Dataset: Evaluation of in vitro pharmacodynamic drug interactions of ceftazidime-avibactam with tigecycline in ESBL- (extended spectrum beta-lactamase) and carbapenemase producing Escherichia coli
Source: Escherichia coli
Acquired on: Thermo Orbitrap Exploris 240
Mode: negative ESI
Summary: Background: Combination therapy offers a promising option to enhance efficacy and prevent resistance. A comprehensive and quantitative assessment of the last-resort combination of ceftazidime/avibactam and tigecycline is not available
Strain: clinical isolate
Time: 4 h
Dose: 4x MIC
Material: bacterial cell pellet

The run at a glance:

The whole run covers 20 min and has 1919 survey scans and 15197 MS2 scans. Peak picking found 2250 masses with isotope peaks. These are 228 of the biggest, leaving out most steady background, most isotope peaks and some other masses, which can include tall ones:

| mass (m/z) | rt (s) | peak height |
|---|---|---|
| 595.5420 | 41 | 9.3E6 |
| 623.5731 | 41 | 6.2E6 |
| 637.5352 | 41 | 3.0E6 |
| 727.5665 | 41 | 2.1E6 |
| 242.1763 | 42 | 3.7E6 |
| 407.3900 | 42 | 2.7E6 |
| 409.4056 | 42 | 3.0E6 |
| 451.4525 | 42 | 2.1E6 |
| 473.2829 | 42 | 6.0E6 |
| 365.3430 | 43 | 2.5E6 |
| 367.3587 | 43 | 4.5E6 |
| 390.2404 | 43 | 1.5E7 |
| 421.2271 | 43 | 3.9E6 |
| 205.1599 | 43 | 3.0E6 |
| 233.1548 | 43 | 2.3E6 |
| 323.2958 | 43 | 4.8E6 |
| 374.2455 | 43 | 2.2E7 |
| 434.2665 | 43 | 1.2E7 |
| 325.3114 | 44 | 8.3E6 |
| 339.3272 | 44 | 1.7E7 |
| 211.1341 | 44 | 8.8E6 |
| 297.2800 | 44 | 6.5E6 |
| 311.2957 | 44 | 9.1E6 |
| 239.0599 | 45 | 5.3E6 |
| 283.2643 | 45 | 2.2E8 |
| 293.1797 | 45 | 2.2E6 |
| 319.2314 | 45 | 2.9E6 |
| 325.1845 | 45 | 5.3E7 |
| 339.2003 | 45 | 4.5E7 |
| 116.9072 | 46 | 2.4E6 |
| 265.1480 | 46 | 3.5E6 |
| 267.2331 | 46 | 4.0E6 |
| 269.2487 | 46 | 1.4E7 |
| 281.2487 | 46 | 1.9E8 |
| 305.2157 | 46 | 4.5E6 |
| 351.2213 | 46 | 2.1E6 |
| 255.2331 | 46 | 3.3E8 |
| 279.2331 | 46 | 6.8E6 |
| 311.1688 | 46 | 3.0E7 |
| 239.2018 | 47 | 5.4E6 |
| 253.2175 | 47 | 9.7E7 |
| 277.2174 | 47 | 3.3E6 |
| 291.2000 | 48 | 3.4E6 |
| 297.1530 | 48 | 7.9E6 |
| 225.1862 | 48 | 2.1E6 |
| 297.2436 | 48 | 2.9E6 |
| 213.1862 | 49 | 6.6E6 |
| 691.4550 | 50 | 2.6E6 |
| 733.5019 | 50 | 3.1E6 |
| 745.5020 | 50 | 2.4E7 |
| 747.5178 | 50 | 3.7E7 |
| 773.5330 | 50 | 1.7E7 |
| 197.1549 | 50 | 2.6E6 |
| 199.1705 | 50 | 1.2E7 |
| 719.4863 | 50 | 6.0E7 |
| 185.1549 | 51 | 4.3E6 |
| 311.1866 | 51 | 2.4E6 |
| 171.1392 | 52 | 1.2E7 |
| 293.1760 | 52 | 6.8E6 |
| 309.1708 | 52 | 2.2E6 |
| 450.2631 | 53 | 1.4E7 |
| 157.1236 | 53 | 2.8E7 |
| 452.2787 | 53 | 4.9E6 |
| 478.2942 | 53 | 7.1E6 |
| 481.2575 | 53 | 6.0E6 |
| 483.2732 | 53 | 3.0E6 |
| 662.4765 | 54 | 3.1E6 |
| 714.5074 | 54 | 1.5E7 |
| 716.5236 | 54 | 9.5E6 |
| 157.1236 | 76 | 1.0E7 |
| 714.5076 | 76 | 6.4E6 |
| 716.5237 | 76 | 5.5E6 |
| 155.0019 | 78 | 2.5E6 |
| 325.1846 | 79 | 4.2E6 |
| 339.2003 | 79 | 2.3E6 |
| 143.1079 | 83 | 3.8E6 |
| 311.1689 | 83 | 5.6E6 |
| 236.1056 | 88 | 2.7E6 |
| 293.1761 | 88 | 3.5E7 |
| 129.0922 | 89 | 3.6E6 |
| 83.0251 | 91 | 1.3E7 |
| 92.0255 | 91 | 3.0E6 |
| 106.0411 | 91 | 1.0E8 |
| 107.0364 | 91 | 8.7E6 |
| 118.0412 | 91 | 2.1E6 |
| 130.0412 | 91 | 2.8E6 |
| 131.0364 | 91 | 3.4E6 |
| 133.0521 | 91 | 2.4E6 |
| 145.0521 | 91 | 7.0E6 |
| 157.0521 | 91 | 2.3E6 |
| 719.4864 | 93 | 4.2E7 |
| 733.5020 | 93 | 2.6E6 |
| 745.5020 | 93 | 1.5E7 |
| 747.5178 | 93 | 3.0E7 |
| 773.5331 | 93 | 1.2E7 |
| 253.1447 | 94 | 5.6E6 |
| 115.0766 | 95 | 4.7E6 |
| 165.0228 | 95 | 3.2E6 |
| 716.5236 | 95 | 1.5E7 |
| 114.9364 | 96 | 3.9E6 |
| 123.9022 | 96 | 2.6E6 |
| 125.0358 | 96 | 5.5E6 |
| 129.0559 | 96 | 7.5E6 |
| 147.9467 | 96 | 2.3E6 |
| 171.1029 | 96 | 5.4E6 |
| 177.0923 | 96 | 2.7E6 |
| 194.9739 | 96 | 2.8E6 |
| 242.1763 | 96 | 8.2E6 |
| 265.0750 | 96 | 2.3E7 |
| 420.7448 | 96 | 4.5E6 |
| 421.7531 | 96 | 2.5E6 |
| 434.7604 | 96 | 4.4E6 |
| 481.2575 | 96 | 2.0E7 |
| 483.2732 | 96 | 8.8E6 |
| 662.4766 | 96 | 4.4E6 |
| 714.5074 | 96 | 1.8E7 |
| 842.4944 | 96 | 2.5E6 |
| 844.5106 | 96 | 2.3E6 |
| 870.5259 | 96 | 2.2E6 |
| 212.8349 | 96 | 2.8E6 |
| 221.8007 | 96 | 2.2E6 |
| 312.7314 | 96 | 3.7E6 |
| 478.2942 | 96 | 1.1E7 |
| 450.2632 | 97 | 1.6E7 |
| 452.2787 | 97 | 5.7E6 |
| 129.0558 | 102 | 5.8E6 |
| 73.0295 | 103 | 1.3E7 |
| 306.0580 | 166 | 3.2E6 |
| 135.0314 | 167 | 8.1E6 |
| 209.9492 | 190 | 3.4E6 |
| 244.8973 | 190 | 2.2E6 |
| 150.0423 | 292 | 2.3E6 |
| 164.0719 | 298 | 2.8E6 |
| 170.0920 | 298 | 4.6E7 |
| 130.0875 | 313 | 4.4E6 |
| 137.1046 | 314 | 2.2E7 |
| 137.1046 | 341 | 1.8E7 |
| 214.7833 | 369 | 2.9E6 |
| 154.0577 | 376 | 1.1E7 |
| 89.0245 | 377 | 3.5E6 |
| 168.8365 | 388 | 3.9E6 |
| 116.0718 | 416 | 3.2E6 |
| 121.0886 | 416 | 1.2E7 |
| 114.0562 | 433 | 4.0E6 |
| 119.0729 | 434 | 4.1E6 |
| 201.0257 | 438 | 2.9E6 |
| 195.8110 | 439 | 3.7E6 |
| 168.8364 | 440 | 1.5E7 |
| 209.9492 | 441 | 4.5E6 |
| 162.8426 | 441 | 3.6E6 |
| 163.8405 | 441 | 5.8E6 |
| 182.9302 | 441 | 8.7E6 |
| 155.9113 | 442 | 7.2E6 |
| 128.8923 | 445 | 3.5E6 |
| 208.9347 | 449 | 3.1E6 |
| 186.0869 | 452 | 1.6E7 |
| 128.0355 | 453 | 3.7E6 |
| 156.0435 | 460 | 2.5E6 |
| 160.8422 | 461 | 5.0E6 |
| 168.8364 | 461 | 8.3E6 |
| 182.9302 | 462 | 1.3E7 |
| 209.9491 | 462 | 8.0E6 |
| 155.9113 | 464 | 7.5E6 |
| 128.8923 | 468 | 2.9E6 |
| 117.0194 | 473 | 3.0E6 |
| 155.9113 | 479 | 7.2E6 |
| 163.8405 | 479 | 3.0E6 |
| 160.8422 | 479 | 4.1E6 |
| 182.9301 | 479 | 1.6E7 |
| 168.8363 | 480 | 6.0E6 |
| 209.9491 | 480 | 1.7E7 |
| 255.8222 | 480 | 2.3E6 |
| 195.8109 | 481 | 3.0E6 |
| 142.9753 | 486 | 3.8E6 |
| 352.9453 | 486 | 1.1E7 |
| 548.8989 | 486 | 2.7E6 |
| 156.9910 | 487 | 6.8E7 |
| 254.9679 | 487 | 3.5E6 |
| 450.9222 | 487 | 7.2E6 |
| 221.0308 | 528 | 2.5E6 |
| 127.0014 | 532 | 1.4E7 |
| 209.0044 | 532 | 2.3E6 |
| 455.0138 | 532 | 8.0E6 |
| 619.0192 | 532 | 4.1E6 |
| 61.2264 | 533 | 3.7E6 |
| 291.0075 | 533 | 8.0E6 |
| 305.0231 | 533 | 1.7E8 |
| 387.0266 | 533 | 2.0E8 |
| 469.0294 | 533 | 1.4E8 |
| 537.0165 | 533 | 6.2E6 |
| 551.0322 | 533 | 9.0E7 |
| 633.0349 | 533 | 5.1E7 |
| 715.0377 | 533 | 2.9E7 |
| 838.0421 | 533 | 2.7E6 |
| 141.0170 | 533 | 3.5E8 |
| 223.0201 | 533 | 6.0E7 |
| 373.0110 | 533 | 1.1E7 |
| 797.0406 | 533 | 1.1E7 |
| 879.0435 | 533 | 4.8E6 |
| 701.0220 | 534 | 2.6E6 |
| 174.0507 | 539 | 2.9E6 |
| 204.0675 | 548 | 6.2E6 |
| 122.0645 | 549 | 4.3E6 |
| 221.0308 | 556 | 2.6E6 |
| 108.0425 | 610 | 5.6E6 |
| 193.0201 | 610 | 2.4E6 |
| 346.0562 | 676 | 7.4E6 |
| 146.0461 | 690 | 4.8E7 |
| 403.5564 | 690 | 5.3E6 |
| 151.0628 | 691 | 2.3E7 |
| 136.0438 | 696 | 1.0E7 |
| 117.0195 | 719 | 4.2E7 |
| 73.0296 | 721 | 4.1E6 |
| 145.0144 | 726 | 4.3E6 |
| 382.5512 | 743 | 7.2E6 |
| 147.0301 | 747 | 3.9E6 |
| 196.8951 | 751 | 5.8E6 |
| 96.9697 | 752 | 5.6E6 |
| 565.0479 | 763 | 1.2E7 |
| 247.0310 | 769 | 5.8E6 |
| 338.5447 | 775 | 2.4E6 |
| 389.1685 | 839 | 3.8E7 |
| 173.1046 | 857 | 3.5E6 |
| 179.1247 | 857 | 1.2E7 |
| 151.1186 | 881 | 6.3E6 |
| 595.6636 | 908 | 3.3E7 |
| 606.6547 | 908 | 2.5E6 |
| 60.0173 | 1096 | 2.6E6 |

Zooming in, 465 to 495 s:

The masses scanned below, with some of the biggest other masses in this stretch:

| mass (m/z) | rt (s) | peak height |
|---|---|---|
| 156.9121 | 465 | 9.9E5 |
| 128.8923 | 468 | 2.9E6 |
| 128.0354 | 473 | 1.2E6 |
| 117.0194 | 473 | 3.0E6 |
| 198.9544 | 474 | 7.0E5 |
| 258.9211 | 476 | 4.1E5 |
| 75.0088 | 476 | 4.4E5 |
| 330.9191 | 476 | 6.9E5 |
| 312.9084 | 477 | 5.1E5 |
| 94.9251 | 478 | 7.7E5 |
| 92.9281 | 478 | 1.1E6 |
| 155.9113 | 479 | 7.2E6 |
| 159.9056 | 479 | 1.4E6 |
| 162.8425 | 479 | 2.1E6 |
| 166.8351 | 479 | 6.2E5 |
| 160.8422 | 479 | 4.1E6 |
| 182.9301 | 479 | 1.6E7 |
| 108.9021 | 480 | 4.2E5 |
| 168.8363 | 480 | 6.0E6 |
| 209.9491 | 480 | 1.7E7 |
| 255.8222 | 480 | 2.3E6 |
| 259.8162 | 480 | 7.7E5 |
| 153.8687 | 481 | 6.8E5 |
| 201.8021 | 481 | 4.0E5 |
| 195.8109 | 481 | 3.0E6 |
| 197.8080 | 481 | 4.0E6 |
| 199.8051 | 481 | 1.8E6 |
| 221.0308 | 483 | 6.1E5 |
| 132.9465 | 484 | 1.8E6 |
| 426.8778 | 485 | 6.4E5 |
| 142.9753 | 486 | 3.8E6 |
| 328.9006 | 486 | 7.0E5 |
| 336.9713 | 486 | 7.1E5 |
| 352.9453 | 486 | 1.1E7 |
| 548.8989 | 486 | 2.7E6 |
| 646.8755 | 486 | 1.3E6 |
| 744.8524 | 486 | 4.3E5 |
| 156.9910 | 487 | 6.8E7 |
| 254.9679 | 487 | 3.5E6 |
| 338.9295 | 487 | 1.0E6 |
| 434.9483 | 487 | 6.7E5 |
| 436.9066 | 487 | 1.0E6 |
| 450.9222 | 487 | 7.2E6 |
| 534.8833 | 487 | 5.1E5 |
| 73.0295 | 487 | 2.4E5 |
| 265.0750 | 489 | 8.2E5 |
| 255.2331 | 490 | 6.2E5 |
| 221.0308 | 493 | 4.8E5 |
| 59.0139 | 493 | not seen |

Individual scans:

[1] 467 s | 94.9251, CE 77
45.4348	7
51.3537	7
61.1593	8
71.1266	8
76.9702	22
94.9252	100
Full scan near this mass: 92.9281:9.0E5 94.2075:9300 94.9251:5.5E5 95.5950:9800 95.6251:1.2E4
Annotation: Likely inorganic or metal-containing ion. A better scan would help confirm this. (p = 0.78)

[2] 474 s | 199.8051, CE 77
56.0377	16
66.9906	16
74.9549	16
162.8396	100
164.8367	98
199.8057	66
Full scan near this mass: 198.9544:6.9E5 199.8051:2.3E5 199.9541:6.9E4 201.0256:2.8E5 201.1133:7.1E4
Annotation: Likely inorganic or metal-containing ion. (p = 0.65)

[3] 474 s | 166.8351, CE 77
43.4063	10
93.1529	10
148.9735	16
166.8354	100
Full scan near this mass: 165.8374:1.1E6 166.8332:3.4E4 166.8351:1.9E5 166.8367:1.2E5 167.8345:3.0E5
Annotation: Likely inorganic or metal-containing ion. A better scan would help confirm this. (p = 0.78) The spectrum may be mixed.

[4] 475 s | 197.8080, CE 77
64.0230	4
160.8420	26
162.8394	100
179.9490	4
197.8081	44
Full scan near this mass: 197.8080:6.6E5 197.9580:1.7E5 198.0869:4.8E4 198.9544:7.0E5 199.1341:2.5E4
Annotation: Likely inorganic or metal-containing ion. (p = 0.65)

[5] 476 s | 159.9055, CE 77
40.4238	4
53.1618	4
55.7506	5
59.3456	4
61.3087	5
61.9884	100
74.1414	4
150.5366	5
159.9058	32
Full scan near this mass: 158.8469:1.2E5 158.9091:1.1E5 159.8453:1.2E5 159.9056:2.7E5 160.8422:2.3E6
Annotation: Likely inorganic or metal-containing ion. A better scan would help confirm this. (p = 0.75)

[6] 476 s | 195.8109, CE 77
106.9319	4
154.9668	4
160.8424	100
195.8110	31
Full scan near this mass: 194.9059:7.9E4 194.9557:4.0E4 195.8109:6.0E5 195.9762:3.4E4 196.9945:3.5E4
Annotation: Likely inorganic or metal-containing ion. A better scan would help confirm this. (p = 0.78)

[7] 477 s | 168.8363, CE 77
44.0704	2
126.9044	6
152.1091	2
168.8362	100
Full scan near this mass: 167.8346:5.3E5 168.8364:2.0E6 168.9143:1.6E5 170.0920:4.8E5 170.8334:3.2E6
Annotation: Likely inorganic or metal-containing ion. A better scan would help confirm this. (p = 0.77)

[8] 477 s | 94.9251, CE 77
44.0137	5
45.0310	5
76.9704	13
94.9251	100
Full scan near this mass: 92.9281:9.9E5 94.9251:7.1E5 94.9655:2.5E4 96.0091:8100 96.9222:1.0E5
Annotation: Likely inorganic or metal-containing ion. A better scan would help confirm this. (p = 0.78)

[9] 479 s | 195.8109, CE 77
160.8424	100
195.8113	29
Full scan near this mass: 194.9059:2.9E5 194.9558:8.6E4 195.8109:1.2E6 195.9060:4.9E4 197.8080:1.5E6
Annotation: Likely inorganic or metal-containing ion. A better scan would help confirm this. (p = 0.78)

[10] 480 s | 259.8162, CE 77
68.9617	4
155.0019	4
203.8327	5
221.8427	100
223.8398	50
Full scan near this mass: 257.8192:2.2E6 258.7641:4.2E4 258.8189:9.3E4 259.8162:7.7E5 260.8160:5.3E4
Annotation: Likely inorganic or metal-containing ion. (p = 0.80)

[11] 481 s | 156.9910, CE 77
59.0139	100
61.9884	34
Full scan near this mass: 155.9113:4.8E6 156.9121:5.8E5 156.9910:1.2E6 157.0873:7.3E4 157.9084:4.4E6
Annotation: Mass differences fit H3PO4 to 59.0139. No confident formula. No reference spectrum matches.

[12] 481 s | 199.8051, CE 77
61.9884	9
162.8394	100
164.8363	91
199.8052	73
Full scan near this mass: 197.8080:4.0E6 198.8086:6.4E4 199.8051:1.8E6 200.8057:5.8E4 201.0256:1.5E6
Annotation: Likely inorganic or metal-containing ion. A better scan would help confirm this. (p = 0.78)

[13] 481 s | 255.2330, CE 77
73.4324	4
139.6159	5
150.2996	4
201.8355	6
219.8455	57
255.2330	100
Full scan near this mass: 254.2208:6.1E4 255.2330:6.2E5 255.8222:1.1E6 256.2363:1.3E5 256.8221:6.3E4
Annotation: Ion formula C16H31O2-; adduct and structure open. A better scan would help confirm this.

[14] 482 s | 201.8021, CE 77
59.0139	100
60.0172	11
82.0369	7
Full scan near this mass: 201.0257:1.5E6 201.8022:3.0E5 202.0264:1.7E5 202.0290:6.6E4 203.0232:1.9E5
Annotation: Likely inorganic or metal-containing ion. A better scan would help confirm this. (p = 0.78)

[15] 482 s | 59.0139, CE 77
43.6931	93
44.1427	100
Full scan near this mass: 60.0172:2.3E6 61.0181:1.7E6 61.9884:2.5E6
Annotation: Ion formula C2H3O2-; adduct and structure open. A better scan would help confirm this. Much of the strong signal is not assigned to this ion.

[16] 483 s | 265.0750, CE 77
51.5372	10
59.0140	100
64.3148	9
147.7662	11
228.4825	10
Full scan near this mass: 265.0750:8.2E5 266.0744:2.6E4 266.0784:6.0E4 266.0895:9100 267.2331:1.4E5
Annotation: Best ion formula, uncertain: C10H17O6S-. A better scan would help confirm this. (p = 0.79).
Annotated peaks:
  59.0140 = C2H3O2-

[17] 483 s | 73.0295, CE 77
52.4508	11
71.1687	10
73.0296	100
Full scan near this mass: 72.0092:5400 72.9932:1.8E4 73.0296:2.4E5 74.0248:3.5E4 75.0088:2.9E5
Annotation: Ion formula C3H5O2-; adduct and structure open. A better scan would help confirm this.

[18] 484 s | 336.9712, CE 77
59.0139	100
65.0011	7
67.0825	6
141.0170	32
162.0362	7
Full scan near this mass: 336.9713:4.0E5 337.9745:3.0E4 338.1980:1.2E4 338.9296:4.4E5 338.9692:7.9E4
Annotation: Likely salt cluster ion: C8H12O8NaK2-. A better scan would help confirm this. (p = 0.77)

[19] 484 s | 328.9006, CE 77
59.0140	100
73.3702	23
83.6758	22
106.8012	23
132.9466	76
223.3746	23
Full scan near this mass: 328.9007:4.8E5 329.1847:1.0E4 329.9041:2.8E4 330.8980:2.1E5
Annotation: Likely salt cluster ion: C4H9O8ClPK2-. (p = 0.91)

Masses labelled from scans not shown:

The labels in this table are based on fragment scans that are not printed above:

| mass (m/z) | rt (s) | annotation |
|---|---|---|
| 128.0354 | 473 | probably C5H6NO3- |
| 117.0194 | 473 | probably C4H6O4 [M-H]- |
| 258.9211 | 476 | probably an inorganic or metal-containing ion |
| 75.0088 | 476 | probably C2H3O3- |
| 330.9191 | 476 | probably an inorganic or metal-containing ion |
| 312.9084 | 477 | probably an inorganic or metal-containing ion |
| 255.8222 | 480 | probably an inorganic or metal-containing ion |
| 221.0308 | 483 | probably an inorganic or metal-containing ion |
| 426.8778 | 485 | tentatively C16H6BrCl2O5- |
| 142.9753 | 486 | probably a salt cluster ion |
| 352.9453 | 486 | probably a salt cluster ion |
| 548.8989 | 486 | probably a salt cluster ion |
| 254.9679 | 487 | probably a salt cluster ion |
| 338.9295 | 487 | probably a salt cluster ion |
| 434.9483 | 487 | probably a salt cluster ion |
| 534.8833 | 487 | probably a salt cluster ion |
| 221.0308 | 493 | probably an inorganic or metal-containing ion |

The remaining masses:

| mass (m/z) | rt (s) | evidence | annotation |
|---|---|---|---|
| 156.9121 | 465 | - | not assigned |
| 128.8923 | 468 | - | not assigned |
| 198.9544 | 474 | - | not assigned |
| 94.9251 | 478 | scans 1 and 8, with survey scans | probably an isotope peak of 92.9281 |
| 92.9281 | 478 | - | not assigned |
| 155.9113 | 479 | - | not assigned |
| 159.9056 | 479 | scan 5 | probably an inorganic or metal-containing ion |
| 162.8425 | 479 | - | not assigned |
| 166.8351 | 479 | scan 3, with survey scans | probably an isotope peak of 164.8362 |
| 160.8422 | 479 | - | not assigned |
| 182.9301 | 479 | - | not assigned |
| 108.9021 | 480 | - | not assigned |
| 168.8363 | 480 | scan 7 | probably an inorganic or metal-containing ion |
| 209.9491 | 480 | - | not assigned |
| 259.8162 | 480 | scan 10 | probably an inorganic or metal-containing ion |
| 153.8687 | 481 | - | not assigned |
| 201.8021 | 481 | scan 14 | probably an inorganic or metal-containing ion |
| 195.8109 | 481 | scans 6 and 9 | probably an inorganic or metal-containing ion |
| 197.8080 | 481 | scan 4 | probably an inorganic or metal-containing ion |
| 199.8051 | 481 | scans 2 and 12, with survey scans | probably an isotope peak of 197.8080 |
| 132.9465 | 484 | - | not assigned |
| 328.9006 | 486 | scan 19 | probably a salt cluster ion |
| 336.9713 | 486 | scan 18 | probably a salt cluster ion |
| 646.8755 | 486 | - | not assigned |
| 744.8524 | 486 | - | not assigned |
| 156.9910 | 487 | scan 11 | not assigned |
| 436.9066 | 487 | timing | probably [M+HCOO]- of the molecule that gives 426.8778 (tentatively C16H6BrClO5) |
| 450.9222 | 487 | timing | probably [M+CH3COO]- of the molecule that gives 426.8778 (tentatively C16H6BrClO5) |
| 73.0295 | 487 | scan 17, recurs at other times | probably C3H5O2- (perhaps background, or a peak's tail) |
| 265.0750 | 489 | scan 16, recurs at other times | tentatively C10H17O6S- (perhaps background, or a peak's tail) |
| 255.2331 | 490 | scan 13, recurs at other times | probably C16H31O2- (perhaps background, or a peak's tail) |
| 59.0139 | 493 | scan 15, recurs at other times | probably C2H3O2- (the spectrum may be mixed) (not in the survey scan, so doubtful) (perhaps background, or a peak's tail) |

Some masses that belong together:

- At 485 s, 3 masses probably come from one molecule, C16H6BrClO5: 426.8778 [M+Cl]-, 436.9066 [M+HCOO]- and 450.9222 [M+CH3COO]-.